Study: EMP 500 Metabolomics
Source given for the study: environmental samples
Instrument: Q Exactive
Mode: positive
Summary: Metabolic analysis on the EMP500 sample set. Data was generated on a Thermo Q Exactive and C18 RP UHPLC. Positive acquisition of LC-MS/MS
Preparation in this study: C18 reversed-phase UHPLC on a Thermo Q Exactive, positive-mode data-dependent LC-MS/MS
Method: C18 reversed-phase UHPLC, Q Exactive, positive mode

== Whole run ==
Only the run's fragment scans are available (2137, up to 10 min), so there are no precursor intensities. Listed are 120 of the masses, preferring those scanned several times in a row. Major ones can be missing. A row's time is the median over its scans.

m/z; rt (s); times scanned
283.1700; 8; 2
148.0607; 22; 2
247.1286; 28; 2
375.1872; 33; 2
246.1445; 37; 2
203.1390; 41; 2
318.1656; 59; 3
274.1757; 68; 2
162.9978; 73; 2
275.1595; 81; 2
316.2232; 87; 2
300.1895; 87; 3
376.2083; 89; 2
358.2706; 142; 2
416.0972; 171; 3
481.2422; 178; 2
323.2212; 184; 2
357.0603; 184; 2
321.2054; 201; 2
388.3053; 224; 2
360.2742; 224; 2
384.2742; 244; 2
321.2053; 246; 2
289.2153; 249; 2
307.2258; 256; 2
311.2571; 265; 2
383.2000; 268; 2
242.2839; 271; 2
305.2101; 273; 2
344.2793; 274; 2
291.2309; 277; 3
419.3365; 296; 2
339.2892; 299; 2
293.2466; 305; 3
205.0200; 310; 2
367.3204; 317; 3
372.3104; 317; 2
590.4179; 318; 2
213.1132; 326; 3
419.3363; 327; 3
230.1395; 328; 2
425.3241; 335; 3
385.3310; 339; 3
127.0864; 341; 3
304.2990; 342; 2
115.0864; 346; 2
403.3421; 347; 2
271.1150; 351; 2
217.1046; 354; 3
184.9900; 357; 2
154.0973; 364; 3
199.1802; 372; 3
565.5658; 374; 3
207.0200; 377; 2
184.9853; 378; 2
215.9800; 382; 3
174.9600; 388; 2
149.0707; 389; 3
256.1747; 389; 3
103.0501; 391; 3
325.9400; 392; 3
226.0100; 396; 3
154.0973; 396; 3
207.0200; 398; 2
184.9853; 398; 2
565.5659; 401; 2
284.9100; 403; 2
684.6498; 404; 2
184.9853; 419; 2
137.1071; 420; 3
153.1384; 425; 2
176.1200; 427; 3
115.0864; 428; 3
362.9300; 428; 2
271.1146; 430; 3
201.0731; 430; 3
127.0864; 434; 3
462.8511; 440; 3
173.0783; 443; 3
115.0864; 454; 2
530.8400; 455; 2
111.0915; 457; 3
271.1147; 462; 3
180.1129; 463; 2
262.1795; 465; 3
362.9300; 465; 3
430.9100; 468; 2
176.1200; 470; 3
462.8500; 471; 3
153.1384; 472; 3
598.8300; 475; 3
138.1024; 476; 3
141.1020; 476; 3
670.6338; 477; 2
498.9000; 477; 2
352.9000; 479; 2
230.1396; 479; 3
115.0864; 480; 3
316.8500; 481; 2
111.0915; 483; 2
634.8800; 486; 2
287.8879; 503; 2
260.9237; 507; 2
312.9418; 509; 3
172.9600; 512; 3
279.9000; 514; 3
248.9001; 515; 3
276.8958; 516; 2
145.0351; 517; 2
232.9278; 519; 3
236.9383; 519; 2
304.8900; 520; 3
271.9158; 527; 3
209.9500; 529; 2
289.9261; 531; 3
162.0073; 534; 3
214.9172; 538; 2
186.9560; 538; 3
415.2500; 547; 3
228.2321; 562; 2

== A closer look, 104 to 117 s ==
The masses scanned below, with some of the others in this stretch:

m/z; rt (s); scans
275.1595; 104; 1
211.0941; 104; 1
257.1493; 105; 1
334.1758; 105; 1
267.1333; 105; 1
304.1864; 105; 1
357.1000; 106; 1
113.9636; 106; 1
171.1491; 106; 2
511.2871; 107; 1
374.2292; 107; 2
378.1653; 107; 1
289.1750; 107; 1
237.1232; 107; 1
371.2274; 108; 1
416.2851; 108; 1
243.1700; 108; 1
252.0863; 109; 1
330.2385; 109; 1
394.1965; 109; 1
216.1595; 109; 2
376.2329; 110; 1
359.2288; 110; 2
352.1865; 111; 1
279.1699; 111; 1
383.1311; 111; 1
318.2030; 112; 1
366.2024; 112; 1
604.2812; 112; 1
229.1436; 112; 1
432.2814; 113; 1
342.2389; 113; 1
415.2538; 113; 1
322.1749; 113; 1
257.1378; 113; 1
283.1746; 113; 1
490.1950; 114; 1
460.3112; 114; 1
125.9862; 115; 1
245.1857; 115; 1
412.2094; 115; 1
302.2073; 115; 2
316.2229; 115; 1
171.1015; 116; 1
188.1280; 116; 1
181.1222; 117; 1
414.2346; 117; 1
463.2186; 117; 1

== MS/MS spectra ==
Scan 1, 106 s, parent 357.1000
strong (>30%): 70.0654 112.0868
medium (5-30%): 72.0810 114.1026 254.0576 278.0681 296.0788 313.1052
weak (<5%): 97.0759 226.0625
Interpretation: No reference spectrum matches. No formula scored well. Fragments with one fitting formula: 72.0810 C4H10N+, 70.0654 C4H8N+. Commonly read as 70.0654 (proline immonium), though other structures fit.

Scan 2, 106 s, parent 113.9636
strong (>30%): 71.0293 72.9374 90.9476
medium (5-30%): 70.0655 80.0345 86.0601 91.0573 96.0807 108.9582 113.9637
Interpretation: Reads as iron adduct ion (FeC2H4NO+). A better scan would help confirm this. Estimated probability 0.95.

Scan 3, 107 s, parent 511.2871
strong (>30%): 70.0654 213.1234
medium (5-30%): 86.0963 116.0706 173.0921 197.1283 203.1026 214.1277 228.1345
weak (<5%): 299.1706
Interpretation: Ion C23H39N6O7+, likely [M+H]+ of C23H38N6O7; structure open. Estimated probability 0.97.
Fragment ions: 70.0654 C4H8N+ | 86.0963 C5H12N+ | 116.0706 C5H10NO2+ | 173.0921 C7H13N2O3+ | 197.1283 C10H17N2O2+ | 203.1026 C8H15N2O4+ | 213.1234 C10H17N2O3+ | 228.1345 C10H18N3O3+ | 299.1706 C13H23N4O4+

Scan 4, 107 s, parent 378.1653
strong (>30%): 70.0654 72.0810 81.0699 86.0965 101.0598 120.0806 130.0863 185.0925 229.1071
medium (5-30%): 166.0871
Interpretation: Tentatively Asp-Pro-Phe, NC(CC(=O)O)C(=O)N1CCCC1C(=O)NC(Cc1ccccc1)C(=O)O or a related isomer (C18H23N3O6, [M+H]+). Estimated probability 0.51.
Fragment ions: 70.0654 C4H8N+ | 72.0810 C4H10N+ | 81.0699 C6H9+ | 86.0965 C5H12N+ | 101.0598 C5H9O2+ | 120.0806 C8H10N+ | 130.0863 C6H12NO2+ | 166.0871 C9H12NO2+ | 185.0925 C8H13N2O3+ | 229.1071 C11H17O5+
Structure candidates for C18H23N3O6 [M+H]+, most likely first: Asp-Pro-Phe, NC(CC(=O)O)C(=O)N1CCCC1C(=O)NC(Cc1ccccc1)C(=O)O, p=27% | something else, p=73%

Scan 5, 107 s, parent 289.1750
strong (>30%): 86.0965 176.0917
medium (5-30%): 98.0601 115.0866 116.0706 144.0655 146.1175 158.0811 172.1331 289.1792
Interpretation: Ion C13H25N2O5+, likely [M+H]+ of C13H24N2O5; structure open. Estimated probability 0.94.
Fragment ions: 86.0965 C5H12N+ | 98.0601 C5H8NO+ | 115.0866 C5H11N2O+ | 116.0706 C5H10NO2+ | 144.0655 C6H10NO3+ | 146.1175 C7H16NO2+ | 158.0811 C7H12NO3+ | 172.1331 C9H18NO2+ | 176.0917 C7H14NO4+ | 289.1792 C13H25N2O5+ (precursor)

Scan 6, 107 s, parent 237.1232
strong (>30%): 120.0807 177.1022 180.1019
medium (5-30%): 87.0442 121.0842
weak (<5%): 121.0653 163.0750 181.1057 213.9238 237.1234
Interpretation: Likely methyl (2S)-2-[(2-aminoacetyl)amino]-3-phenylpropanoate, COC(=O)C(Cc1ccccc1)NC(=O)CN or a close isomer (C12H16N2O3, [M+H]+). Estimated probability 0.74.
Fragment ions: 87.0442 C4H7O2+ | 120.0807 C8H10N+ | 177.1022 C10H13N2O+ | 180.1019 C10H14NO2+ | 237.1234 C12H17N2O3+ (precursor)

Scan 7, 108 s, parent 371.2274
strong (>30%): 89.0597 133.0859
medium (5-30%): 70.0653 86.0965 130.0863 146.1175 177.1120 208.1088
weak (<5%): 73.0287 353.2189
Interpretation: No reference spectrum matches. Candidate ion formulas, none certain: C17H31N4O5+ 0.69. Top candidate: [M+H]+ of C17H30N4O5. Under C17H31N4O5+: assigned product ions: 208.1088 C10H14N3O2+, 146.1175 C7H16NO2+, 130.0863 C6H12NO2+, 86.0965 C5H12N+, 73.0287 C3H5O2+, 70.0653 C4H8N+.

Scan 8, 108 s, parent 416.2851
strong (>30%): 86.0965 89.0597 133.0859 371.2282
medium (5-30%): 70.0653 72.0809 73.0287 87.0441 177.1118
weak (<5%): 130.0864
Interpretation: Best ion formula, uncertain: C18H42NO9+. Estimated probability 0.84.
Fragment ions: 73.0287 C3H5O2+ | 87.0441 C4H7O2+ | 89.0597 C4H9O2+ | 133.0859 C6H13O3+ | 177.1118 C8H17O4+ | 371.2282 C16H35O9+

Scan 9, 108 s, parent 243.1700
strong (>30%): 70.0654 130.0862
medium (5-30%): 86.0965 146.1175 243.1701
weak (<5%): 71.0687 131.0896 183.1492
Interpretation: Ion C12H23N2O3+, likely [M+H]+ of C12H22N2O3; structure open. Estimated probability 0.94.
Fragment ions: 70.0654 C4H8N+ | 86.0965 C5H12N+ | 130.0862 C6H12NO2+ | 146.1175 C7H16NO2+ | 243.1701 C12H23N2O3+ (precursor)

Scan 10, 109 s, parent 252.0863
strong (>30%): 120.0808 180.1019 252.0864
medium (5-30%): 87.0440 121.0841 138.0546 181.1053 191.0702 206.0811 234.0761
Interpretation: Ion C12H14NO5+, likely [M+H]+ of C12H13NO5; structure open. Estimated probability 0.96. Class: Carboxylic acids and derivatives.
Fragment ions: 87.0440 C4H7O2+ | 120.0808 C8H10N+ | 138.0546 C7H8NO2+ | 180.1019 C10H14NO2+ | 191.0702 C11H11O3+ | 206.0811 C11H12NO3+ | 234.0761 C12H12NO4+ | 252.0864 C12H14NO5+ (precursor)
Structure candidates for C12H13NO5 [M+H]+, most likely first: n-carboxyacetyl-d-phenylalanine, O=C(O)CC(=O)NC(Cc1ccccc1)C(=O)O, p=21% | something else, p=79%

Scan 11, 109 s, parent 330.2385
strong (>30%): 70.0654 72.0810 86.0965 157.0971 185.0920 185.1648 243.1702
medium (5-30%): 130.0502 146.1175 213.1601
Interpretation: Ion C16H32N3O4+, likely [M+H]+ of C16H31N3O4; structure open. Estimated probability 0.82.
Fragment ions: 70.0654 C4H8N+ | 72.0810 C4H10N+ | 86.0965 C5H12N+ | 130.0502 C5H8NO3+ | 146.1175 C7H16NO2+ | 157.0971 C7H13N2O2+ | 185.0920 C8H13N2O3+ | 185.1648 C10H21N2O+ | 213.1601 C11H21N2O2+ | 243.1702 C12H23N2O3+
Structure candidates for C16H31N3O4 [M+H]+, most likely first: Leu-Val-Val, CC(C)CC(N)C(=O)NC(C(=O)NC(C(=O)O)C(C)C)C(C)C, p=21% | Ile-Val-Val, CCC(C)C(N)C(=O)NC(C(=O)NC(C(=O)O)C(C)C)C(C)C, p=16% | Val-Ile-Val, CCC(C)C(NC(=O)C(N)C(C)C)C(=O)NC(C(=O)O)C(C)C, p=8% | Val-Leu-Val, CC(C)CC(NC(=O)C(N)C(C)C)C(=O)NC(C(=O)O)C(C)C, p=3% | something else, p=52%

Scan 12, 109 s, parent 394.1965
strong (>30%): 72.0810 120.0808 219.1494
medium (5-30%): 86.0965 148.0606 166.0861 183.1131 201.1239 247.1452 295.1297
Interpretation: Ion C19H28N3O6+, likely [M+H]+ of C19H27N3O6; structure open. Estimated probability 0.97.
Fragment ions: 72.0810 C4H10N+ | 86.0965 C5H12N+ | 120.0808 C8H10N+ | 148.0606 C5H10NO4+ | 166.0861 C9H12NO2+ | 183.1131 C9H15N2O2+ | 201.1239 C9H17N2O3+ | 219.1494 C13H19N2O+ | 247.1452 C14H19N2O2+ | 295.1297 C14H19N2O5+
Structure candidates for C19H27N3O6 [M+H]+, most likely first: Phe-Val-Glu, CC(C)C(NC(=O)C(N)Cc1ccccc1)C(=O)NC(CCC(=O)O)C(=O)O, p=23% | Val-Phe-Glu, CC(C)C(N)C(=O)NC(Cc1ccccc1)C(=O)NC(CCC(=O)O)C(=O)O, p=5% | something else, p=72%

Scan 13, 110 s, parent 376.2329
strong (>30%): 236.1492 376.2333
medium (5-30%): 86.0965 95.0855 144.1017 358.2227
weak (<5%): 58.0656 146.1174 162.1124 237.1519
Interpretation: A weak lead: LDGTS 8:1;O, C18H33NO7, [M+H]+. Estimated probability 0.64.
Fragment ions: 58.0656 C3H8N+ | 86.0965 C5H12N+ | 95.0855 C7H11+ | 144.1017 C7H14NO2+ | 236.1492 C10H22NO5+ | 358.2227 C18H32NO6+ | 376.2333 C18H34NO7+ (precursor)

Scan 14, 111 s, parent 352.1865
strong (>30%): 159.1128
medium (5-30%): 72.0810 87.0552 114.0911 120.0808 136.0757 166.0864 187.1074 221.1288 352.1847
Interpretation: Tentatively Val-Ser-Phe, CC(C)C(N)C(=O)NC(CO)C(=O)NC(Cc1ccccc1)C(=O)O or a related isomer (C17H25N3O5, [M+H]+). Estimated probability 0.67. Class: Polypeptides.
Fragment ions: 72.0810 C4H10N+ | 87.0552 C3H7N2O+ | 114.0911 C6H12NO+ | 120.0808 C8H10N+ | 136.0757 C8H10NO+ | 159.1128 C7H15N2O2+ | 166.0864 C9H12NO2+ | 187.1074 C8H15N2O3+ | 221.1288 C12H17N2O2+ | 352.1847 C17H26N3O5+ (precursor)

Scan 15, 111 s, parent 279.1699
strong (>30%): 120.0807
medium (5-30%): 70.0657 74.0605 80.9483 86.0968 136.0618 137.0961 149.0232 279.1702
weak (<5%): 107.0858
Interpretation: Ion C15H23N2O3+, likely [M+H]+ of C15H22N2O3; structure open. Estimated probability 0.94.
Fragment ions: 70.0657 C4H8N+ | 74.0605 C3H8NO+ | 86.0968 C5H12N+ | 120.0807 C8H10N+ | 137.0961 C9H13O+ | 149.0232 C8H5O3+ | 279.1702 C15H23N2O3+ (precursor)

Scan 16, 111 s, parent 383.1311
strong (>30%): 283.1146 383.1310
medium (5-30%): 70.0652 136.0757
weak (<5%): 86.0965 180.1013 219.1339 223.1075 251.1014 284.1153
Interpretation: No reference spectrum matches. No formula scored well. Fragments with one fitting formula: 86.0965 C5H12N+, 70.0652 C4H8N+.

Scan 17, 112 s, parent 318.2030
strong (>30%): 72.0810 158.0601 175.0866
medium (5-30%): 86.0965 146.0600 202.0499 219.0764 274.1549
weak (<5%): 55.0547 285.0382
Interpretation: Best ion formula, uncertain: C14H28N3O5+. A better scan would help confirm this. Estimated probability 0.59.
Fragment ions: 55.0547 C4H7+ | 72.0810 C4H10N+ | 86.0965 C5H12N+ | 146.0600 C9H8NO+ | 158.0601 C10H8NO+
Structure candidates for C14H27N3O5 [M+H]+, most likely first: Val-Ser-Ile, CCC(C)C(NC(=O)C(CO)NC(=O)C(N)C(C)C)C(=O)O, p=11% | something else, p=89%

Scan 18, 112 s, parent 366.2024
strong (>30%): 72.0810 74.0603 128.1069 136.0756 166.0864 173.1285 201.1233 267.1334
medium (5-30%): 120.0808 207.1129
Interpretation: Ion C18H28N3O5+, likely [M+H]+ of C18H27N3O5; structure open. Estimated probability 0.98.
Fragment ions: 72.0810 C4H10N+ | 74.0603 C3H8NO+ | 120.0808 C8H10N+ | 128.1069 C7H14NO+ | 136.0756 C8H10NO+ | 166.0864 C9H12NO2+ | 173.1285 C8H17N2O2+ | 201.1233 C9H17N2O3+ | 207.1129 C11H15N2O2+ | 267.1334 C13H19N2O4+
Structure candidates for C18H27N3O5 [M+H]+, most likely first: Val-Thr-Phe, CC(C)C(N)C(=O)NC(C(=O)NC(Cc1ccccc1)C(=O)O)C(C)O, p=26% | Thr-Val-Phe, CC(C)C(NC(=O)C(N)C(C)O)C(=O)NC(Cc1ccccc1)C(=O)O, p=8% | something else, p=66%

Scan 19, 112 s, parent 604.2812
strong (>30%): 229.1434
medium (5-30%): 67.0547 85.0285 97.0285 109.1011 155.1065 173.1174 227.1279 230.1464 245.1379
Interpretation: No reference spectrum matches. No formula scored well. Fragments with one fitting formula: 109.1011 C8H13+, 85.0285 C4H5O2+, 67.0547 C5H7+.

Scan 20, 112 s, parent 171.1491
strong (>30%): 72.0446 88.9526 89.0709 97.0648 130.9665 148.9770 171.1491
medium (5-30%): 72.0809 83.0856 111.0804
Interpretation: Best ion formula, uncertain: C9H19N2O+. Estimated probability 0.69.
Fragment ions: 72.0446 C3H6NO+ | 72.0809 C4H10N+ | 83.0856 C6H11+ | 89.0709 C3H9N2O+ | 97.0648 C6H9O+ | 111.0804 C7H11O+ | 171.1491 C9H19N2O+ (precursor)
Structure candidates for C9H18N2O [M+H]+, most likely first: 3-Cyclohexyl-1,1-dimethylurea, CN(C)C(=O)NC1CCCCC1, p=7% | 1-Cyclohexyl-3-ethylurea, CCNC(=O)NC1CCCCC1, p=4% | something else, p=89%

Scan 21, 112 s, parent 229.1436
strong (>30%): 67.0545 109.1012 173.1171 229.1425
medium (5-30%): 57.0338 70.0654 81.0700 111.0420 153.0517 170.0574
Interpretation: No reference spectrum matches. No formula scored well. Fragments with one fitting formula: 109.1012 C8H13+, 81.0700 C6H9+, 70.0654 C4H8N+, 67.0545 C5H7+, 57.0338 C3H5O+. Commonly read as 70.0654 (proline immonium), though other structures fit.

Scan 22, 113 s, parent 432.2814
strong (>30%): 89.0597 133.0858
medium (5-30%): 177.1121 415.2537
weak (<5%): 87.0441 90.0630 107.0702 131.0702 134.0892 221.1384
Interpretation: Likely Nonaethylene glycol, OCCOCCOCCOCCOCCOCCOCCOCCOCCO (C18H38O10, [M+NH4]+). Estimated probability 0.88.
Fragment ions: 87.0441 C4H7O2+ | 89.0597 C4H9O2+ | 133.0858 C6H13O3+ | 177.1121 C8H17O4+ | 415.2537 C18H39O10+
Structure candidates for C18H38O10 [M+NH4]+, most likely first: Nonaethylene glycol, OCCOCCOCCOCCOCCOCCOCCOCCOCCO, p=88% | something else, p=12%

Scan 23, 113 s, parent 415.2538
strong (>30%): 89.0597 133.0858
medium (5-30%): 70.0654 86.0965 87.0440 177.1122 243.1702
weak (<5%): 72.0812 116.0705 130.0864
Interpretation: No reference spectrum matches. Candidate ion formulas, none certain: C19H35N4O6+ 0.20. Fragments with one fitting formula: 89.0597 C4H9O2+, 87.0440 C4H7O2+, 86.0965 C5H12N+, 70.0654 C4H8N+. Commonly read as 89.0597 (polyethylene glycol unit), 70.0654 (proline immonium), though other structures fit.

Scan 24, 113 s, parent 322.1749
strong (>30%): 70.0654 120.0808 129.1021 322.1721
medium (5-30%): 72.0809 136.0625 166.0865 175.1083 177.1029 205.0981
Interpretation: Ion C16H24N3O4+, likely [M+H]+ of C16H23N3O4; structure open. Estimated probability 0.96.
Fragment ions: 70.0654 C4H8N+ | 72.0809 C4H10N+ | 120.0808 C8H10N+ | 129.1021 C6H13N2O+ | 136.0625 C7H8N2O+• | 166.0865 C9H12NO2+ | 175.1083 C7H15N2O3+ | 177.1029 C10H13N2O+ | 205.0981 C11H13N2O2+

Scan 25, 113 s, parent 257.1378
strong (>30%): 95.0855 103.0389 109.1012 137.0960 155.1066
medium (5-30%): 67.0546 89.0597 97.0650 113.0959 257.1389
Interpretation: Best ion formula, uncertain: C13H21O5+. Estimated probability 0.58.
Fragment ions: 67.0546 C5H7+ | 89.0597 C4H9O2+ | 95.0855 C7H11+ | 97.0650 C6H9O+ | 103.0389 C4H7O3+ | 109.1012 C8H13+ | 113.0959 C7H13O+ | 137.0960 C9H13O+ | 155.1066 C9H15O2+ | 257.1389 C13H21O5+ (precursor)

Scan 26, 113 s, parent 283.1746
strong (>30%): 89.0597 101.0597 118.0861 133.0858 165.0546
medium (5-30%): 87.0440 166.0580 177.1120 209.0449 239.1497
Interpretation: Tentatively Hexaethylene glycol, OCCOCCOCCOCCOCCOCCO or a related isomer (C12H26O7, [M+H]+). Estimated probability 0.60.
Fragment ions: 87.0440 C4H7O2+ | 89.0597 C4H9O2+ | 101.0597 C5H9O2+ | 133.0858 C6H13O3+ | 177.1120 C8H17O4+ | 239.1497 C10H23O6+
Structure candidates for C12H26O7 [M+H]+, most likely first: Hexaethylene glycol, OCCOCCOCCOCCOCCOCCO, p=47% | CC(OCCOCCO)OC(C)OCCOCCO, p=3% | something else, p=50%

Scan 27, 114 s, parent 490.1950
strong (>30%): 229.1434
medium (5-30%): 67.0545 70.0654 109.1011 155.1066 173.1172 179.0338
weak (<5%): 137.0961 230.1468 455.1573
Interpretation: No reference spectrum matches. No formula scored well. Fragments with one fitting formula: 109.1011 C8H13+, 70.0654 C4H8N+, 67.0545 C5H7+.

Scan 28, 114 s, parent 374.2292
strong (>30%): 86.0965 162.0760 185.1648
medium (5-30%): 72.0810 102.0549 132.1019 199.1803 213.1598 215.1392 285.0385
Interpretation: Ion C17H32N3O6+, likely [M+H]+ of C17H31N3O6; structure open. Estimated probability 0.94.
Fragment ions: 72.0810 C4H10N+ | 86.0965 C5H12N+ | 102.0549 C4H8NO2+ | 132.1019 C6H14NO2+ | 162.0760 C6H12NO4+ | 185.1648 C10H21N2O+ | 199.1803 C11H23N2O+ | 213.1598 C11H21N2O2+ | 215.1392 C10H19N2O3+

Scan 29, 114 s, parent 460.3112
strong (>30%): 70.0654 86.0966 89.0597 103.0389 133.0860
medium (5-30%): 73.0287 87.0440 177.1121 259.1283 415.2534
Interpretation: Best ion formula, uncertain: C20H46NO10+. Estimated probability 0.88. Class: Organooxygen compounds.
Fragment ions: 73.0287 C3H5O2+ | 87.0440 C4H7O2+ | 89.0597 C4H9O2+ | 103.0389 C4H7O3+ | 133.0860 C6H13O3+ | 177.1121 C8H17O4+ | 415.2534 C18H39O10+

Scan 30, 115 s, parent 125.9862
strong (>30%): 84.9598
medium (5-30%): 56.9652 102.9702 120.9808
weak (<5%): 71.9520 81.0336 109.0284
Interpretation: Reads as calcium adduct ion (CaC3H4NO2+). Estimated probability 0.65.

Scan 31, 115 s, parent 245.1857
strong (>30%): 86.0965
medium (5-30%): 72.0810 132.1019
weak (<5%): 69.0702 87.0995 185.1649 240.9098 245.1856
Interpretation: Putatively H-Leu-Ile-OH (C12H24N2O3, [M+H]+): CCC(C)C(NC(=O)C(N)CC(C)C)C(=O)O Isomers are not excluded.
Fragment ions: 69.0702 C5H9+ | 72.0810 C4H10N+ | 86.0965 C5H12N+ | 132.1019 C6H14NO2+ | 185.1649 C10H21N2O+ | 245.1856 C12H25N2O3+ (precursor)

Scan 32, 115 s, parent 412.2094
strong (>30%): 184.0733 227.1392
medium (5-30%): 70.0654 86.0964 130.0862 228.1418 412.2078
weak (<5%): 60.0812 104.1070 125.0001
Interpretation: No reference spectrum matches. No formula scored well. Fragments with one fitting formula: 86.0964 C5H12N+, 70.0654 C4H8N+. Commonly read as 70.0654 (proline immonium), though other structures fit.

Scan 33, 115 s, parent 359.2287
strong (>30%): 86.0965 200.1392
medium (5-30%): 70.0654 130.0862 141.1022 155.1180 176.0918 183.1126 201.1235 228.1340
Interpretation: Tentatively Asn-Leu-Ile, CCC(C)C(NC(=O)C(CC(C)C)NC(=O)C(N)CC(N)=O)C(=O)O or a related isomer (C16H30N4O5, [M+H]+). Estimated probability 0.52.
Fragment ions: 70.0654 C4H8N+ | 86.0965 C5H12N+ | 130.0862 C6H12NO2+ | 141.1022 C7H13N2O+ | 155.1180 C8H15N2O+ | 176.0918 C7H14NO4+ | 183.1126 C9H15N2O2+ | 200.1392 C9H18N3O2+ | 201.1235 C9H17N2O3+ | 228.1340 C10H18N3O3+

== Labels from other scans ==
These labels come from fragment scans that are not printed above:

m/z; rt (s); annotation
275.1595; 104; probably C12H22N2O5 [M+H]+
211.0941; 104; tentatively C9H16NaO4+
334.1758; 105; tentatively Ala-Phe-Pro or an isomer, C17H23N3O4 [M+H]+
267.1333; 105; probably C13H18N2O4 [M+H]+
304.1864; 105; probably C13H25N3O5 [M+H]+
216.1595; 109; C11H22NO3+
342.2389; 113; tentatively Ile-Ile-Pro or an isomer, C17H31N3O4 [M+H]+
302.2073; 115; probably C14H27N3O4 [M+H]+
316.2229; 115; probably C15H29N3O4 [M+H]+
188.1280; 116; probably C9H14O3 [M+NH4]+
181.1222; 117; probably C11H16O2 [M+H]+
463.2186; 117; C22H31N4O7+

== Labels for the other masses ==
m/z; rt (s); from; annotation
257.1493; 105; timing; probably [M+H-H2O]+ of the molecule that gives 275.1595 (C12H22N2O5)
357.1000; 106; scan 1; not assigned
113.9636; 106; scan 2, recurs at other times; probably an iron adduct ion (perhaps background, or a peak's tail)
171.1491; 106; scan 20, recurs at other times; tentatively C9H19N2O+ (perhaps background, or a peak's tail)
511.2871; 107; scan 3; probably C23H38N6O7 [M+H]+
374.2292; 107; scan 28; probably C17H31N3O6 [M+H]+
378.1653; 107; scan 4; tentatively Asp-Pro-Phe or an isomer, C18H23N3O6 [M+H]+
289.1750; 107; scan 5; probably C13H24N2O5 [M+H]+
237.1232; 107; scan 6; likely methyl (2S)-2-[(2-aminoacetyl)amino]-3-phenylpropanoate or an isomer, C12H16N2O3 [M+H]+
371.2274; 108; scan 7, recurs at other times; not assigned (perhaps background, or a peak's tail)
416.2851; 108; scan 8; tentatively C18H42NO9+
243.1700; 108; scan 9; probably C12H22N2O3 [M+H]+
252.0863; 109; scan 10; probably C12H13NO5 [M+H]+
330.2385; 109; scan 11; probably C16H31N3O4 [M+H]+
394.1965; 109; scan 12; probably C19H27N3O6 [M+H]+
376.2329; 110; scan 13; tentatively LDGTS 8:1;O, C18H33NO7 [M+H]+
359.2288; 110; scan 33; tentatively Asn-Leu-Ile or an isomer, C16H30N4O5 [M+H]+
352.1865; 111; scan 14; tentatively Val-Ser-Phe or an isomer, C17H25N3O5 [M+H]+
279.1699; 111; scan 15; probably C15H22N2O3 [M+H]+
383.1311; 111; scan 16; not assigned
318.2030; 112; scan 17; tentatively C14H28N3O5+
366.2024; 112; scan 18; probably C18H27N3O5 [M+H]+
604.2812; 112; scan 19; not assigned
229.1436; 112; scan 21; not assigned
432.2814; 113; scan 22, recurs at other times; likely Nonaethylene glycol, C18H38O10 [M+NH4]+, usually a lab contaminant (perhaps background, or a peak's tail)
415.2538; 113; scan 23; not assigned
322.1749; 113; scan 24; probably C16H23N3O4 [M+H]+
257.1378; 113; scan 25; tentatively C13H21O5+
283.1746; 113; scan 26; tentatively Hexaethylene glycol or an isomer, C12H26O7 [M+H]+, usually a lab contaminant
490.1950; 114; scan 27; not assigned
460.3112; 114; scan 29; tentatively C20H46NO10+
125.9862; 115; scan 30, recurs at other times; probably a calcium adduct ion (perhaps background, or a peak's tail)
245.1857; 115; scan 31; putatively H-Leu-Ile-OH or an isomer, C12H24N2O3 [M+H]+
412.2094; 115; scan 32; not assigned
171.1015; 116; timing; probably [M+H]+ of the molecule that gives 188.1280 (C9H14O3)
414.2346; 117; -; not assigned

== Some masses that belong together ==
- At 104 s, 2 masses probably come from one molecule, C12H22N2O5: 275.1595 [M+H]+ and 257.1493 [M+H-H2O]+.
- At 116 s, 2 masses probably come from one molecule, C9H14O3: 188.1280 [M+NH4]+ and 171.1015 [M+H]+.